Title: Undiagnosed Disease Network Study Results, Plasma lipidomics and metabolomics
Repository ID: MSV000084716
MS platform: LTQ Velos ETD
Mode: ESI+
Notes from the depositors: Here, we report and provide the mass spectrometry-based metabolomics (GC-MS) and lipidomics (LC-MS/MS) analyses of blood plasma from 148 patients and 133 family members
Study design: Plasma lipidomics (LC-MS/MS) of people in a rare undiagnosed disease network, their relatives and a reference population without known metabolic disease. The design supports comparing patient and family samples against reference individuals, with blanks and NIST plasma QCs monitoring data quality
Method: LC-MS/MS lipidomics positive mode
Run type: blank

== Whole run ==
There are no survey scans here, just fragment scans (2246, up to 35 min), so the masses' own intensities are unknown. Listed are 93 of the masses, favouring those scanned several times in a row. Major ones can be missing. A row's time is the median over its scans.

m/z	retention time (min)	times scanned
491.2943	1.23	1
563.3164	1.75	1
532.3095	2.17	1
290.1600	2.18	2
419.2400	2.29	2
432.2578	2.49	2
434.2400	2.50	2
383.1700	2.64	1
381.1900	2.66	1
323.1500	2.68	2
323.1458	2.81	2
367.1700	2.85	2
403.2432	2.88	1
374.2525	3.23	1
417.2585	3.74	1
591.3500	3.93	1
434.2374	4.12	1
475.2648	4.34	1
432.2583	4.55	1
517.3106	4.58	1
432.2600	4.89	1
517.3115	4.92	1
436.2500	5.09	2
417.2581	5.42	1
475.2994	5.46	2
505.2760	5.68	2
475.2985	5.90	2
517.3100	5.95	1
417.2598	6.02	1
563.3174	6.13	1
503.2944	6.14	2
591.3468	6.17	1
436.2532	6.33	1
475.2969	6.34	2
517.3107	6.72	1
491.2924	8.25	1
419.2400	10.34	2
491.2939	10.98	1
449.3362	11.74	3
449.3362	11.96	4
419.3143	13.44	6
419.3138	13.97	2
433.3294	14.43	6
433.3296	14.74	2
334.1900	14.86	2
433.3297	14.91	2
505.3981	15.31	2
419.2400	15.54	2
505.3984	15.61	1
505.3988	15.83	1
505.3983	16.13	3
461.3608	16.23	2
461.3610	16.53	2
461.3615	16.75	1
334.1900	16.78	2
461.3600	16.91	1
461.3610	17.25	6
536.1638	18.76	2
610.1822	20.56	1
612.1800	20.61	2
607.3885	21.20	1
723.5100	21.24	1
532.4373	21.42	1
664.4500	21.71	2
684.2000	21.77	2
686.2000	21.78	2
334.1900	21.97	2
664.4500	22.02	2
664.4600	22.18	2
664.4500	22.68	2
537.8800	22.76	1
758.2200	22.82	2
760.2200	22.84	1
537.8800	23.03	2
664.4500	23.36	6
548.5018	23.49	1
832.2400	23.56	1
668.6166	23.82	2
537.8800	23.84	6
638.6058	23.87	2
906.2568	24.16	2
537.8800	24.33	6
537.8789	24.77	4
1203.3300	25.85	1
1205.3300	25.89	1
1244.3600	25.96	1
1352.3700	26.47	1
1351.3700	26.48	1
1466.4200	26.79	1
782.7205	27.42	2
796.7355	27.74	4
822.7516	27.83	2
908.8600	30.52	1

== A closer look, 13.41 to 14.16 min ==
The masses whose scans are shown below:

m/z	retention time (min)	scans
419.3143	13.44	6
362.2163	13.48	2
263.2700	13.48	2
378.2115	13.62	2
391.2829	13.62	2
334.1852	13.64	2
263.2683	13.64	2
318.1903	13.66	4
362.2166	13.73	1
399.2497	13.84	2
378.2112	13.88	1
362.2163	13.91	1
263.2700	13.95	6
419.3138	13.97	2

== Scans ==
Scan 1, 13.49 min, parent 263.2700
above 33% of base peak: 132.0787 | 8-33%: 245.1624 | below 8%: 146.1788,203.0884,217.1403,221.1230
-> Tentative composition C14H35N2O2+. A better scan would help confirm this. Some main peaks are unassigned, so the spectrum may be mixed.

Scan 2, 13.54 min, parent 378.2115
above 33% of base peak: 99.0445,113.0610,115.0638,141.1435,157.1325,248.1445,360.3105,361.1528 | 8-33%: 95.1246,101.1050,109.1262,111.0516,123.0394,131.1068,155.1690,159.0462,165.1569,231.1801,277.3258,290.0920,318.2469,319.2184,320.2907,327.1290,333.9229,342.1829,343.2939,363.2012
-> Tentative composition C17H32NO8+. A better scan would help confirm this.

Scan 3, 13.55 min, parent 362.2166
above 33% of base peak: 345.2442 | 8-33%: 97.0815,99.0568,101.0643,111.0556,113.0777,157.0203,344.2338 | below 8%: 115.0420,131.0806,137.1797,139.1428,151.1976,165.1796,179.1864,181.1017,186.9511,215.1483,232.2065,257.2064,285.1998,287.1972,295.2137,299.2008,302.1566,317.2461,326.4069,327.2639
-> The ion is C17H32NO7+. A better scan would help confirm this.

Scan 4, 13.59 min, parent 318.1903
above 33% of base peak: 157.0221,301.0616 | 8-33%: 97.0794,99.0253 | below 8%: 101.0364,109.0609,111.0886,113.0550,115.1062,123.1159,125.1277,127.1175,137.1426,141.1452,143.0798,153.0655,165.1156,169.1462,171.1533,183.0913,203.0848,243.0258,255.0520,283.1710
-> The ion is C15H28NO6+. A better scan would help confirm this. Some main peaks are unassigned, so the spectrum may be mixed.

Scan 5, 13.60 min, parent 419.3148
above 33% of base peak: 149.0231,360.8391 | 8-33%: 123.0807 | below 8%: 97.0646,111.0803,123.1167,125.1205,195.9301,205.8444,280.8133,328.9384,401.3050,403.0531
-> C26H43O4+; most likely C26H42O4 as [M+H]+. No structure assigned. Estimated probability 0.84.
Fragment ions:
- 97.0646 C6H9O+
- 123.0807 C8H11O+
- 123.1167 C9H15+
- 149.0231 C8H5O3+
- 401.3050 C26H41O3+ (loss of H2O)

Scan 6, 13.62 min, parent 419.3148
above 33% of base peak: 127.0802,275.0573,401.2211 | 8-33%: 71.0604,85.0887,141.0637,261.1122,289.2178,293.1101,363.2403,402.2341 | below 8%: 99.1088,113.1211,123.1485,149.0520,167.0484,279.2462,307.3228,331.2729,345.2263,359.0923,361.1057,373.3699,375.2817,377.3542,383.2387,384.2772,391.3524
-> The ion is C26H43O4+. A better scan would help confirm this. Some main peaks are unassigned, so the spectrum may be mixed.

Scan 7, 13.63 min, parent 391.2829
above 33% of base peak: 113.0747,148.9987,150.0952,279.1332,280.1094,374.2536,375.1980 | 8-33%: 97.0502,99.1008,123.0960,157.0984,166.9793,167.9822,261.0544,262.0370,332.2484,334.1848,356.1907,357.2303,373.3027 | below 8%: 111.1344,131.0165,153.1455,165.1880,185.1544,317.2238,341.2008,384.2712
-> Tentative composition C24H39O4+. A better scan would help confirm this. Some main peaks are unassigned, so the spectrum may be mixed.

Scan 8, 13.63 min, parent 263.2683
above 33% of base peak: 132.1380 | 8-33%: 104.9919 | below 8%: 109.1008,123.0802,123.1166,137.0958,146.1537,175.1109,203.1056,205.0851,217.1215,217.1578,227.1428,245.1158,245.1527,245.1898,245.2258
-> Tentative composition C14H35N2O2+. Estimated probability 0.74.
Fragment ions:
- 132.1380 C7H18NO+ (loss of C7H17NO)

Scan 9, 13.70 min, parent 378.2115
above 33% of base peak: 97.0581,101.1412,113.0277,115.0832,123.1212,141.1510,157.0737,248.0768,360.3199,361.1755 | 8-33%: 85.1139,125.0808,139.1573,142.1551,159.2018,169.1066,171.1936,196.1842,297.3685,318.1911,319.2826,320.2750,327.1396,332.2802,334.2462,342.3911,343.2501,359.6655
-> Tentative composition C17H32NO8+. A better scan would help confirm this.

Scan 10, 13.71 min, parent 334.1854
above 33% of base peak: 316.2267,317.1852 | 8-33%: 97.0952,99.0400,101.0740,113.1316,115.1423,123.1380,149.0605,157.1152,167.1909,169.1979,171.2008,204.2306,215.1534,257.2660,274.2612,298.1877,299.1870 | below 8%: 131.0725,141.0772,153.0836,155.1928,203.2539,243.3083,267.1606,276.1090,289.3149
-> The ion is C15H28NO7+. A better scan would help confirm this.

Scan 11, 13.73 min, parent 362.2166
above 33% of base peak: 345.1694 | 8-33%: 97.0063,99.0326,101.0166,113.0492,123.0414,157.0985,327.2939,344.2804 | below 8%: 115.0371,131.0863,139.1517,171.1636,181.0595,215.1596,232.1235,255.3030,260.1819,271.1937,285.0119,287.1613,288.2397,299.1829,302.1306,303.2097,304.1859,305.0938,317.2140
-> The ion is C17H32NO7+. A better scan would help confirm this.

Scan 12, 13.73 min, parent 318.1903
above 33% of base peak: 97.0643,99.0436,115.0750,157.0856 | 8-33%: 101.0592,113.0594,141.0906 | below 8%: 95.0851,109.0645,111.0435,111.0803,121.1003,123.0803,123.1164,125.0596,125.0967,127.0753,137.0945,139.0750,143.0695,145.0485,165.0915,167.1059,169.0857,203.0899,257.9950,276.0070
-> C15H28NO6+; most likely C15H24O6 as [M+NH4]+. No structure assigned. Estimated probability 0.87.
Fragment ions:
- 95.0851 C7H11+
- 97.0643 C6H9O+
- 99.0436 C5H7O2+
- 101.0592 C5H9O2+
- 109.0645 C7H9O+
- 111.0435 C6H7O2+
- 113.0594 C6H9O2+
- 115.0750 C6H11O2+
- 123.0803 C8H11O+ (loss of C7H17NO5)
- 125.0596 C7H9O2+ (loss of C8H19NO4)
- 141.0906 C8H13O2+ (loss of C7H15NO4)
- 145.0485 C6H9O4+ (loss of C9H19NO2)
- 157.0856 C8H13O3+ (loss of C7H15NO3)
- 169.0857 C9H13O3+ (loss of C6H15NO3)
Possible structures for C15H24O6 [M+NH4]+ (probability):
- CC=COC1C(C2COC(C)(C)O2)OC2OC(C)(C)OC21: 0.11
- none of these: 0.89

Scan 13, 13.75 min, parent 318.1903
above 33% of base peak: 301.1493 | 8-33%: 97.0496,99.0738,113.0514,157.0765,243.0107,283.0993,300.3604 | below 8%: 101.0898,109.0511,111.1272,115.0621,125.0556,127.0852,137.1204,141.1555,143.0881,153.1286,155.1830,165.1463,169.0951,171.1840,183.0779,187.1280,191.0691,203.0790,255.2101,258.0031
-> The ion is C15H28NO6+. A better scan would help confirm this.

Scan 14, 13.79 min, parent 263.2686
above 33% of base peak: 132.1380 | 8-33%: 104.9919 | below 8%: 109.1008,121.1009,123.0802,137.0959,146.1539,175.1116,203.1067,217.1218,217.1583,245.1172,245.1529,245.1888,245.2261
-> Tentative composition C14H35N2O2+. Estimated probability 0.74.
Fragment ions:
- 132.1380 C7H18NO+ (loss of C7H17NO)

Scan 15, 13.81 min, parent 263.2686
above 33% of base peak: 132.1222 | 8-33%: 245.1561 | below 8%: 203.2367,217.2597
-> Tentative composition C14H35N2O2+. A better scan would help confirm this. Some main peaks are unassigned, so the spectrum may be mixed.

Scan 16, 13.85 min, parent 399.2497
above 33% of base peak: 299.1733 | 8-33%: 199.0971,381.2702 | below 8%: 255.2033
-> The ion is C18H40O7P+. A better scan would help confirm this. Some main peaks are unassigned, so the spectrum may be mixed.

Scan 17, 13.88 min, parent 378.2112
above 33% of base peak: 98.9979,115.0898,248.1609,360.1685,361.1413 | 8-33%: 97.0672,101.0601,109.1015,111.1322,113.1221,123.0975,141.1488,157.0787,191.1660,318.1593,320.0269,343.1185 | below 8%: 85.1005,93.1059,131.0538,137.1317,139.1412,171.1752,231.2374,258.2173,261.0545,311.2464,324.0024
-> Fragments with one fitting formula: 171.1752 C11H23O+, 109.1015 C8H13+, 85.1005 C6H13+.

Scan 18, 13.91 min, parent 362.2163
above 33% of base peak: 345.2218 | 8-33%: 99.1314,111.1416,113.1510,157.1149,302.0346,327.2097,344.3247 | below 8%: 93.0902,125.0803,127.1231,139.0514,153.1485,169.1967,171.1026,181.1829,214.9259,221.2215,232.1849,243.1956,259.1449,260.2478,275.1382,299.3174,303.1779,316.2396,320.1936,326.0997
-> The ion is C17H32NO7+. A better scan would help confirm this.

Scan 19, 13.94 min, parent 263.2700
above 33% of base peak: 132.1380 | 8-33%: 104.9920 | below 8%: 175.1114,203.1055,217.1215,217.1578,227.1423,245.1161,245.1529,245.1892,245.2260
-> Tentative composition C14H35N2O2+. Estimated probability 0.74.
Fragment ions:
- 132.1380 C7H18NO+ (loss of C7H17NO)

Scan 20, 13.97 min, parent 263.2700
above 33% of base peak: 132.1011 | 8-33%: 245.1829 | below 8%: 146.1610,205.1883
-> Tentative composition C14H35N2O2+. A better scan would help confirm this. Estimated probability 0.73.
Fragment ions:
- 132.1011 C6H14NO2+

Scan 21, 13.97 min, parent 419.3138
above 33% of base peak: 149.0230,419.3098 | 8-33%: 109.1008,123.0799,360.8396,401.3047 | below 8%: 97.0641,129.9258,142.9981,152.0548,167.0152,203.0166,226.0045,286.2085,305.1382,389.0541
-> Mass differences fit H2O to 401.3047. Fragments with one fitting formula: 109.1008 C8H13+.

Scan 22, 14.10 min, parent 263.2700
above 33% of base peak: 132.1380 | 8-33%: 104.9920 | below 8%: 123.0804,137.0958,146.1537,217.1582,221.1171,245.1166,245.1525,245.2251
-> Tentative composition C14H35N2O2+. Estimated probability 0.74.
Fragment ions:
- 132.1380 C7H18NO+ (loss of C7H17NO)

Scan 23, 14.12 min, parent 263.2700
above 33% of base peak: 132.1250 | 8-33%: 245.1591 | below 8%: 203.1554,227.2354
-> Tentative composition C14H35N2O2+. A better scan would help confirm this. Estimated probability 0.73.

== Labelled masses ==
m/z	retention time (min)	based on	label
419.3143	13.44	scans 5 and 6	probably C26H42O4 [M+H]+
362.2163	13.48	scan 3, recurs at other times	probably C17H32NO7+ (perhaps background, or a peak's tail)
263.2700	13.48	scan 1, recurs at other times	tentatively C14H35N2O2+ (the spectrum may be mixed) (perhaps background, or a peak's tail)
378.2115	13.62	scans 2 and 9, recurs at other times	tentatively C17H32NO8+ (perhaps background, or a peak's tail)
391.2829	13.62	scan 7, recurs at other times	tentatively C24H39O4+ (the spectrum may be mixed) (perhaps background, or a peak's tail)
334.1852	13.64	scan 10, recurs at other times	probably C15H28NO7+ (perhaps background, or a peak's tail)
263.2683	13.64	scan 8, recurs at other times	tentatively C14H35N2O2+ (perhaps background, or a peak's tail)
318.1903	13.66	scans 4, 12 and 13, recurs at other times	probably C15H24O6 [M+NH4]+ (perhaps background, or a peak's tail)
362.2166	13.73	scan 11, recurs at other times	probably C17H32NO7+ (perhaps background, or a peak's tail)
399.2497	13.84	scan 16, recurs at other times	probably C18H40O7P+ (the spectrum may be mixed) (perhaps background, or a peak's tail)
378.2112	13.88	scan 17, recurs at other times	unknown (perhaps background, or a peak's tail)
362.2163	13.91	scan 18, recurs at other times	probably C17H32NO7+ (perhaps background, or a peak's tail)
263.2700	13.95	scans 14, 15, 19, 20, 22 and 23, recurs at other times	tentatively C14H35N2O2+ (perhaps background, or a peak's tail)
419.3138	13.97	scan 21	unknown